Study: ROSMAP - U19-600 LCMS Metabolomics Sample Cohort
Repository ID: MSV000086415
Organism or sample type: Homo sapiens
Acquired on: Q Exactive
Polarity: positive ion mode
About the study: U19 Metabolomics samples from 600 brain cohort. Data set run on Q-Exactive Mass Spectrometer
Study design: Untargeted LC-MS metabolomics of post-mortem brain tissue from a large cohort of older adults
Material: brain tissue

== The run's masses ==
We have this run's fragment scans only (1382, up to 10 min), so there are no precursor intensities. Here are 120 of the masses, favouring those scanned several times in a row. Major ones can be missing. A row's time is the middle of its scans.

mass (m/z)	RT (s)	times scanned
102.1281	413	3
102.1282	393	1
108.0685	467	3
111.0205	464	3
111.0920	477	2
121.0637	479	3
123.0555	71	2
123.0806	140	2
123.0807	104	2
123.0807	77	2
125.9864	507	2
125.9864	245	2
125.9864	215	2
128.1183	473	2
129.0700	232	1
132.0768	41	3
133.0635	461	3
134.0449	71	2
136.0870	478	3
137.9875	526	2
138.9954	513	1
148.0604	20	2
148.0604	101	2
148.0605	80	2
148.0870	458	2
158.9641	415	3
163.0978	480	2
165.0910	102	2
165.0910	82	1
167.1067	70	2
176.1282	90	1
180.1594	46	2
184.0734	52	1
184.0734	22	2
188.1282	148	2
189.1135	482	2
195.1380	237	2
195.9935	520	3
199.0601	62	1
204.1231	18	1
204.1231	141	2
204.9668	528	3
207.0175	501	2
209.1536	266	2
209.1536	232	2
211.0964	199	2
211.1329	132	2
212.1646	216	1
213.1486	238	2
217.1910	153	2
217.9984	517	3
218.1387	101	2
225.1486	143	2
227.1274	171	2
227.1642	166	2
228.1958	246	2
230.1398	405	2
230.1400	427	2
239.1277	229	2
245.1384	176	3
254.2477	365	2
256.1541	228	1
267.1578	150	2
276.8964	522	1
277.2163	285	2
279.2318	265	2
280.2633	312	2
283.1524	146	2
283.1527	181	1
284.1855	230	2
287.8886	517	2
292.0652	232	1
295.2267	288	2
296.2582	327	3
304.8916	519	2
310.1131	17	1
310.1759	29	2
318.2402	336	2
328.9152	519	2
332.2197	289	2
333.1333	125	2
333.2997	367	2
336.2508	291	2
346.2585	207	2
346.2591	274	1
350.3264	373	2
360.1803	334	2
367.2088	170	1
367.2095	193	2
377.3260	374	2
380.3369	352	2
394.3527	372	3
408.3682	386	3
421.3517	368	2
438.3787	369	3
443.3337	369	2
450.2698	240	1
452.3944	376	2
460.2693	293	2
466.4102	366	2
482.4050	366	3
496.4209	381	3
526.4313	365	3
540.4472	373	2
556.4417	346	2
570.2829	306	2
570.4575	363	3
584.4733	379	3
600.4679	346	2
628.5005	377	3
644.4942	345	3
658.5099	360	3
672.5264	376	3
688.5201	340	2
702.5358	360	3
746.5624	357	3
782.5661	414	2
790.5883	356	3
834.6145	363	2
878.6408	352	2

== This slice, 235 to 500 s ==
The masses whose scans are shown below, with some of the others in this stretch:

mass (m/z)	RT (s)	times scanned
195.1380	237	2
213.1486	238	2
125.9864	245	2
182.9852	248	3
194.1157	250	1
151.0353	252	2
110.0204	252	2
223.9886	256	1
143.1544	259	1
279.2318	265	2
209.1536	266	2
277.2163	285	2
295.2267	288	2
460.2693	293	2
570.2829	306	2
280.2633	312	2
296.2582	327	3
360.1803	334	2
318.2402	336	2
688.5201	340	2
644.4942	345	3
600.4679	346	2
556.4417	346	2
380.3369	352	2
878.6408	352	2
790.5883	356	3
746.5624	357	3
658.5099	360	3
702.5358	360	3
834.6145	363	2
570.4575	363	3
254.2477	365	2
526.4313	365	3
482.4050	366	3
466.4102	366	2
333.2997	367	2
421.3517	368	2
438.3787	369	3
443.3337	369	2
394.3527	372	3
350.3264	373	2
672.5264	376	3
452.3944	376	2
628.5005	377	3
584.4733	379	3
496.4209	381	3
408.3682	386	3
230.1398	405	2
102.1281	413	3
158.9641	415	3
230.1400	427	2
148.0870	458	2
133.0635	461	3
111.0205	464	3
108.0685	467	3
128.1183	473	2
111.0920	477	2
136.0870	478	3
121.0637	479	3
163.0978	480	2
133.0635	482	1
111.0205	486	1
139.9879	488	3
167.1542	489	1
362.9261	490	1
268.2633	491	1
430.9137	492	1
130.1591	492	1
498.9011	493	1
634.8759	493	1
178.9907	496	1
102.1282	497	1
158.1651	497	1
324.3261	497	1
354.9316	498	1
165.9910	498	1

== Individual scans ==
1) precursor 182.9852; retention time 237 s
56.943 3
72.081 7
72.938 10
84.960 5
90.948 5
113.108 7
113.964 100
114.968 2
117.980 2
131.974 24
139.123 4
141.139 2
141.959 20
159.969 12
Likely inorganic or metal-containing ion. Confidence 0.80.

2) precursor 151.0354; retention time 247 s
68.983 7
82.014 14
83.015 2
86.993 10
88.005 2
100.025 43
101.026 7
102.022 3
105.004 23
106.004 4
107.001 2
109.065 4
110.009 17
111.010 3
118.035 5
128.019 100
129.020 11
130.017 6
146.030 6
Probably not a sample metabolite as such: magnesium adduct ion, MgC5H7N2O2+. Confidence 0.79.

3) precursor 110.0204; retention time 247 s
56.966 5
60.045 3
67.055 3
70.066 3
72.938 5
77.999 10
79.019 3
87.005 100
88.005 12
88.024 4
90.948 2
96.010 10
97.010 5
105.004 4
Likely inorganic or metal-containing ion. This scan alone may not settle the call. Confidence 0.89.

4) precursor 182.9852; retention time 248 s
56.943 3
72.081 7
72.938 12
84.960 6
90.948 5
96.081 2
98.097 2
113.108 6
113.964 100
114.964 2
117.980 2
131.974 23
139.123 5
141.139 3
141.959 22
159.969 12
Likely inorganic or metal-containing ion. Confidence 0.80.

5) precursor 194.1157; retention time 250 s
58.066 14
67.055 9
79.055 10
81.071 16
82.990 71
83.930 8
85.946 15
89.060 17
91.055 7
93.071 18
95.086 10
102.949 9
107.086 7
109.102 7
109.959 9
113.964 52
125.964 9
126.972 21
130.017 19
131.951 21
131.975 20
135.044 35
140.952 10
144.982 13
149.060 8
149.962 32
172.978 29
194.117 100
Likely inorganic or metal-containing ion. This scan alone may not settle the call. Confidence 0.78.

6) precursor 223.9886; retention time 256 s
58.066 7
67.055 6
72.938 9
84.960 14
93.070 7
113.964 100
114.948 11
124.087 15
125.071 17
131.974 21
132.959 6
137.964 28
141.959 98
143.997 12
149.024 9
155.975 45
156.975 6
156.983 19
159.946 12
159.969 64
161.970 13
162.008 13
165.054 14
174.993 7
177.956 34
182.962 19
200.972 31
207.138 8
Likely inorganic or metal-containing ion. Confidence 0.80.

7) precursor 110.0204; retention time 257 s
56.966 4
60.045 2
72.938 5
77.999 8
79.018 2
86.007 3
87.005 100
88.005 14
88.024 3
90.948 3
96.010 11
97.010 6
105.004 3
Likely inorganic or metal-containing ion. This scan alone may not settle the call. Confidence 0.89.

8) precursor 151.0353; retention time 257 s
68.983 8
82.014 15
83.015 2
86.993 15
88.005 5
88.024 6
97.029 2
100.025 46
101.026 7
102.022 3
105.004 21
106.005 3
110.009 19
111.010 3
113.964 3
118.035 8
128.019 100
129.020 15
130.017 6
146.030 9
Probably not a sample metabolite as such: magnesium adduct ion, MgC5H7N2O2+. Confidence 0.79.

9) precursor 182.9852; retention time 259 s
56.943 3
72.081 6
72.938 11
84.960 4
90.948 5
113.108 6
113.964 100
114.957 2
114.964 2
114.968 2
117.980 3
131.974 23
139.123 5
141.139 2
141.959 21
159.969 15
Likely inorganic or metal-containing ion. Confidence 0.80.

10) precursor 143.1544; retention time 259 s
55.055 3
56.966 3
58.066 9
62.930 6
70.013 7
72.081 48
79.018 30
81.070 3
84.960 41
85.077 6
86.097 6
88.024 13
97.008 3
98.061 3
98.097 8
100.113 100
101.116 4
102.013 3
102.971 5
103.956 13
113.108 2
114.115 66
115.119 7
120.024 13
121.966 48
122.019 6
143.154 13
C8H19N2+; most likely C8H18N2 as [M+H]+. No structure assigned. Confidence 0.81.
Peaks: m/z 143.154 precursor; m/z 100.113 C6H14N+ (C2H5N lost); m/z 98.097 C6H12N+ (C2H7N lost); m/z 86.097 C5H12N+ (C3H7N lost); m/z 85.077 C4H9N2+ (C4H10 lost); m/z 72.081 C4H10N+ (C4H9N lost); m/z 58.066 C3H8N+ (C5H11N lost)

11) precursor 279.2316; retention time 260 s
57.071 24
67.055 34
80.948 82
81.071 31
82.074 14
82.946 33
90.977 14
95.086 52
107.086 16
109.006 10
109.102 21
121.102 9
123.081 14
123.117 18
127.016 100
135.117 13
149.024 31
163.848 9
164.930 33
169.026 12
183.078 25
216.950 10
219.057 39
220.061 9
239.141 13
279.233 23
Composition C18H31O2+; not identified further.

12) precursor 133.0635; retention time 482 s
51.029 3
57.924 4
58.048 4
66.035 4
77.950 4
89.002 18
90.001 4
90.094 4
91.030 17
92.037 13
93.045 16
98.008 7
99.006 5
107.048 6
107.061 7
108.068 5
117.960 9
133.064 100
By mass alone: 93.045 C5H5N2+, 91.030 C5H3N2+.

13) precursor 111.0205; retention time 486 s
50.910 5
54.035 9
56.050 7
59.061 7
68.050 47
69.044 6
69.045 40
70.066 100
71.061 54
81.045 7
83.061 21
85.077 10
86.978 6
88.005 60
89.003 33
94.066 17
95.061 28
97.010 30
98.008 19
No confident match or formula.

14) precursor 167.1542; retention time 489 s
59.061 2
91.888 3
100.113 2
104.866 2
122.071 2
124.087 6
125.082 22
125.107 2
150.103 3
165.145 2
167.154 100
By mass alone: 125.107 C7H13N2+, 100.113 C6H14N+.

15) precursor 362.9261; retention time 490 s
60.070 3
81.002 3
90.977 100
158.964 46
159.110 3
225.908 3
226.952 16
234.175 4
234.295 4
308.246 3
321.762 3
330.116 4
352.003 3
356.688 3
Likely salt cluster ion. Confidence 0.94.

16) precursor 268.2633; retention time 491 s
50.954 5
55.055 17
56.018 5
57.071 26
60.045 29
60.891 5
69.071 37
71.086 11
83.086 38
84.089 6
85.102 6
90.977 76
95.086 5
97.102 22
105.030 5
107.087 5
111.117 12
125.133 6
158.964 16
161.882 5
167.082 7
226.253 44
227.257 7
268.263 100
Best ion formula, uncertain: C17H34NO+. Confidence 0.80.
Peaks: m/z 268.263 precursor; m/z 226.253 C15H32N+ (C2H2O lost); m/z 125.133 C9H17+; m/z 111.117 C8H15+; m/z 107.087 C8H11+; m/z 97.102 C7H13+; m/z 95.086 C7H11+; m/z 85.102 C6H13+; m/z 83.086 C6H11+; m/z 71.086 C5H11+; m/z 69.071 C5H9+; m/z 60.045 C2H6NO+; m/z 57.071 C4H9+; m/z 55.055 C4H7+
Chance of each structure for C17H33NO [M+H]+: 28% N-[(E)-pentadec-2-enyl]acetamide, CCCCCCCCCCCCC=CCNC(C)=O; 72% none of these

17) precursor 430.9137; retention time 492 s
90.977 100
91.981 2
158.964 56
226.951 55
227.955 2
Likely salt cluster ion. Confidence 0.84.

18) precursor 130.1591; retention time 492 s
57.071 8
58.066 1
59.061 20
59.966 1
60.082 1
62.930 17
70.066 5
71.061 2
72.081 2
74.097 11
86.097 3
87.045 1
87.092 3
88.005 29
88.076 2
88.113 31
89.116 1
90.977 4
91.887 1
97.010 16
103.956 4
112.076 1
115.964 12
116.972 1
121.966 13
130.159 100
Composition C8H20N+; not identified further.

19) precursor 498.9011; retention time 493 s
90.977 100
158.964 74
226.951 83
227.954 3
Likely salt cluster ion. Confidence 0.96.

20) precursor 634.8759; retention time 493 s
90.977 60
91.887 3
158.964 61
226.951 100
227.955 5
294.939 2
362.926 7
Likely salt cluster ion. Confidence 0.80.

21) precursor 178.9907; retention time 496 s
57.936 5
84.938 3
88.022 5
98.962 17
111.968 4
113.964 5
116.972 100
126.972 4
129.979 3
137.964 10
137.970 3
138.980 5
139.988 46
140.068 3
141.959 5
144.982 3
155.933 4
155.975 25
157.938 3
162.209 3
Likely inorganic or metal-containing ion. Confidence 0.80.

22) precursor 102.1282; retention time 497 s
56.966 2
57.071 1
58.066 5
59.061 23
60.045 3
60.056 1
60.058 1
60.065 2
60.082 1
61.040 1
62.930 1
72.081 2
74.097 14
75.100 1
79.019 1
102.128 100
Composition C6H16N+; not identified further.

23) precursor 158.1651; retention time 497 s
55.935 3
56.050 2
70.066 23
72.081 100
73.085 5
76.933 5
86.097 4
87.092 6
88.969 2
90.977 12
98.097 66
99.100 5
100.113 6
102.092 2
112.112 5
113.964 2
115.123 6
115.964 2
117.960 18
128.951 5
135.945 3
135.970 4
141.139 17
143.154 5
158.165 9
Tentatively 1,4,7-Triazacycloundecane, C1CCNCCNCCNC1 (C8H19N3, [M+H]+). Confidence 0.50. Likely class: Organonitrogen compounds.
Peaks: m/z 158.165 precursor; m/z 141.139 C8H17N2+ (NH3 lost); m/z 115.123 C6H15N2+ (C2H5N lost); m/z 112.112 C7H14N+ (CH6N2 lost); m/z 100.113 C6H14N+ (C2H6N2 lost); m/z 98.097 C6H12N+ (C2H8N2 lost); m/z 87.092 C4H11N2+ (C4H9N lost); m/z 72.081 C4H10N+ (C4H10N2 lost); m/z 70.066 C4H8N+ (C4H12N2 lost)
Chance of each structure for C8H19N3 [M+H]+: 50% 1,4,7-Triazacycloundecane, C1CCNCCNCCNC1; 5% 1,4,8-triazacycloundecane, C1CNCCCNCCNC1; 45% none of these

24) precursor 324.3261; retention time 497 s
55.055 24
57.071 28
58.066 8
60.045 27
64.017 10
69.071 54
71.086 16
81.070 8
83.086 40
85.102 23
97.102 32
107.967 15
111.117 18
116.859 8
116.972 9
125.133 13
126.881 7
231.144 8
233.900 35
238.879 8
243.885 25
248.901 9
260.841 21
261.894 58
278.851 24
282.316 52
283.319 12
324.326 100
Best ion formula, uncertain: C21H42NO+. Confidence 0.84.
Peaks: m/z 324.326 precursor; m/z 282.316 C19H40N+ (C2H2O lost); m/z 125.133 C9H17+; m/z 111.117 C8H15+; m/z 97.102 C7H13+; m/z 85.102 C6H13+; m/z 83.086 C6H11+; m/z 81.070 C6H9+; m/z 71.086 C5H11+; m/z 69.071 C5H9+; m/z 60.045 C2H6NO+; m/z 58.066 C3H8N+; m/z 57.071 C4H9+; m/z 55.055 C4H7+
Chance of each structure for C21H41NO [M+H]+: 11% CCCCCCCCC=CCCCCCCCCCNC(C)=O (in silico); 89% none of these

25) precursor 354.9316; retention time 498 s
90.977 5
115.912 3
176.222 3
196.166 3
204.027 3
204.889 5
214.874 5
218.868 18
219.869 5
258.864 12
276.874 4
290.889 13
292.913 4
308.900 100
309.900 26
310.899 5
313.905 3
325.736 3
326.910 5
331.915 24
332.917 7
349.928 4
Likely inorganic or metal-containing ion. Confidence 0.80.

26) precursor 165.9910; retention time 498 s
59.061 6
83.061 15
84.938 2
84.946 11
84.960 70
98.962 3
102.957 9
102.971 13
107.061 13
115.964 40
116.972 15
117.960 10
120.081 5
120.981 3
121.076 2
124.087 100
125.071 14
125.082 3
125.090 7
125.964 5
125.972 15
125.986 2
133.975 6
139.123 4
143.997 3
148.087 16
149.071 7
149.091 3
Likely inorganic or metal-containing ion. This scan alone may not settle the call. Confidence 0.78.

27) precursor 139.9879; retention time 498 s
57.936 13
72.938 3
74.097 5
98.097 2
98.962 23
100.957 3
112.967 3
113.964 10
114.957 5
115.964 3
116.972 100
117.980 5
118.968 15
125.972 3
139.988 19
Likely inorganic or metal-containing ion. Confidence 0.80.

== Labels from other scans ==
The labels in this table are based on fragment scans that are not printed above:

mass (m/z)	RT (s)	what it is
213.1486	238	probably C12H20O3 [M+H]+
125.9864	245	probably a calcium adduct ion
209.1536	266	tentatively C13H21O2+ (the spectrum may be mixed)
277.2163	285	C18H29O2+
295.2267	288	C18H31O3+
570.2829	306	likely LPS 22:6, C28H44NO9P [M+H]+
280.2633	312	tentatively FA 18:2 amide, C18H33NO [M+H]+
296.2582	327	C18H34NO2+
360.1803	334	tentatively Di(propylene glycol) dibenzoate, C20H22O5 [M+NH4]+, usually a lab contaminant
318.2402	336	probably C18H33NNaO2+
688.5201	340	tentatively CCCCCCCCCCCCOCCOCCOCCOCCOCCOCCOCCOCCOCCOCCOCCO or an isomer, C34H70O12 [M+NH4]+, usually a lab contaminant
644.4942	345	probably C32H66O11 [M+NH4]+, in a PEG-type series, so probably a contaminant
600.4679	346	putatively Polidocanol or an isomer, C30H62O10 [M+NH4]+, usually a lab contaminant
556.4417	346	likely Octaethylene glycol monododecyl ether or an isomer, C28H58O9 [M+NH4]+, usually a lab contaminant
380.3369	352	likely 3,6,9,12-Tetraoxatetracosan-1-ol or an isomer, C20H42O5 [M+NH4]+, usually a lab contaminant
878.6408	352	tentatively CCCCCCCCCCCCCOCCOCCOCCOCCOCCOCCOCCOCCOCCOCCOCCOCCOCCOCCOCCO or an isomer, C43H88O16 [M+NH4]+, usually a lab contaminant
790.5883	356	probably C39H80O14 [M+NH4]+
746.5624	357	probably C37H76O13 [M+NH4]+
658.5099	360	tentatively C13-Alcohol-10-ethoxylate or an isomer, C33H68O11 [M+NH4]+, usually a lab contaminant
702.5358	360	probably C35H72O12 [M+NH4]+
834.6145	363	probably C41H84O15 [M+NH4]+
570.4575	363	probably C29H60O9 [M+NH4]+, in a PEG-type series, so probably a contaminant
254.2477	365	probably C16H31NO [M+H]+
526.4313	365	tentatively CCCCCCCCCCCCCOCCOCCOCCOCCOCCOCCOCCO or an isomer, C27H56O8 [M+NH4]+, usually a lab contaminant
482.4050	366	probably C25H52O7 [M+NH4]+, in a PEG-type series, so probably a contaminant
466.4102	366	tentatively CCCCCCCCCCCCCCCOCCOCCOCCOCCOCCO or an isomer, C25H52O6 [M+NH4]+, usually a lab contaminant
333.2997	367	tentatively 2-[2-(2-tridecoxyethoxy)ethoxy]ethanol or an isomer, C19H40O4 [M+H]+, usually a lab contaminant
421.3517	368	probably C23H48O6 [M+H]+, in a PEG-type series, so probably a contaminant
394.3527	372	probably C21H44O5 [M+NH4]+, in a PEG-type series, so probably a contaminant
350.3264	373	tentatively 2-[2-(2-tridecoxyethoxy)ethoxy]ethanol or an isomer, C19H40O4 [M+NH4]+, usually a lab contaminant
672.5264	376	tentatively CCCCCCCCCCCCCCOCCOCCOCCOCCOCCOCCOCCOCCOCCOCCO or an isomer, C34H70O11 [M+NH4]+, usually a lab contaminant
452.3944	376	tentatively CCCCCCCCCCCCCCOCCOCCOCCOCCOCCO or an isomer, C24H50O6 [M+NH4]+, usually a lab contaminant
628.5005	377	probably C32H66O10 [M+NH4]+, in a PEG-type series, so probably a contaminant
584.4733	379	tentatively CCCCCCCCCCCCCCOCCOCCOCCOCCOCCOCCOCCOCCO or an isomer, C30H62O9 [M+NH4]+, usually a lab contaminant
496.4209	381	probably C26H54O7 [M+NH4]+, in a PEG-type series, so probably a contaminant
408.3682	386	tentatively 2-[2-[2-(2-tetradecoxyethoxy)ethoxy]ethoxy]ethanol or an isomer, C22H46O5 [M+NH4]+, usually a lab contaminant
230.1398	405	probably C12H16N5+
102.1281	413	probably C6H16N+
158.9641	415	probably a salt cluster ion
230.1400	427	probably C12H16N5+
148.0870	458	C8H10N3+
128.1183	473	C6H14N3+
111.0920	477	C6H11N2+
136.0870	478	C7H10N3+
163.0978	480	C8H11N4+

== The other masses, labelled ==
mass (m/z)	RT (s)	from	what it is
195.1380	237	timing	probably [M+H-H2O]+ of the molecule that gives 213.1486 (C12H20O3)
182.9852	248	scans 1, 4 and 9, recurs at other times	probably an inorganic or metal-containing ion (perhaps background, or a peak's tail)
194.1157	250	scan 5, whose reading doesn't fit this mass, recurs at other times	no label (perhaps background, or a peak's tail)
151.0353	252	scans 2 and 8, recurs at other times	probably a magnesium adduct ion (perhaps background, or a peak's tail)
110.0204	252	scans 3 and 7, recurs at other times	probably an inorganic or metal-containing ion (perhaps background, or a peak's tail)
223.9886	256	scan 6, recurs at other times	probably an inorganic or metal-containing ion (perhaps background, or a peak's tail)
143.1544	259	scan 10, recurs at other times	probably C8H18N2 [M+H]+ (perhaps background, or a peak's tail)
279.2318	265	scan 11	probably C18H31O2+
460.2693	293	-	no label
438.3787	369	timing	probably [M+NH4]+ of the molecule that gives 421.3517 (C23H48O6), in a PEG-type series, so probably a contaminant
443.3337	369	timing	probably [M+Na]+ of the molecule that gives 421.3517 (C23H48O6), in a PEG-type series, so probably a contaminant
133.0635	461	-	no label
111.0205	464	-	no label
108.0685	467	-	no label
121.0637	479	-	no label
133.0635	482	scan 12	no label
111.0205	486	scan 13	no label
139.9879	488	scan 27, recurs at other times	probably an inorganic or metal-containing ion (perhaps background, or a peak's tail)
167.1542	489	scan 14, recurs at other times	no label (perhaps background, or a peak's tail)
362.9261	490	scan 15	probably a salt cluster ion
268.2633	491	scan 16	tentatively C17H34NO+
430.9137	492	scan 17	probably a salt cluster ion
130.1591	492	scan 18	probably C8H20N+
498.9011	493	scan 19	probably a salt cluster ion
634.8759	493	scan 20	probably a salt cluster ion
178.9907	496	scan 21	probably an inorganic or metal-containing ion
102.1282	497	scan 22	probably C6H16N+
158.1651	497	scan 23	tentatively 1,4,7-Triazacycloundecane, C8H19N3 [M+H]+
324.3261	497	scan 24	tentatively C21H42NO+
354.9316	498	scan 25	probably an inorganic or metal-containing ion
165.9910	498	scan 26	probably an inorganic or metal-containing ion

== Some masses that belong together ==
- At 238 s, 2 masses probably come from one molecule, C12H20O3: 213.1486 [M+H]+ and 195.1380 [M+H-H2O]+.
- At 368 s, 3 masses probably come from one molecule, C23H48O6, in a PEG-type series, so probably a contaminant: 421.3517 [M+H]+, 443.3337 [M+Na]+ and 438.3787 [M+NH4]+.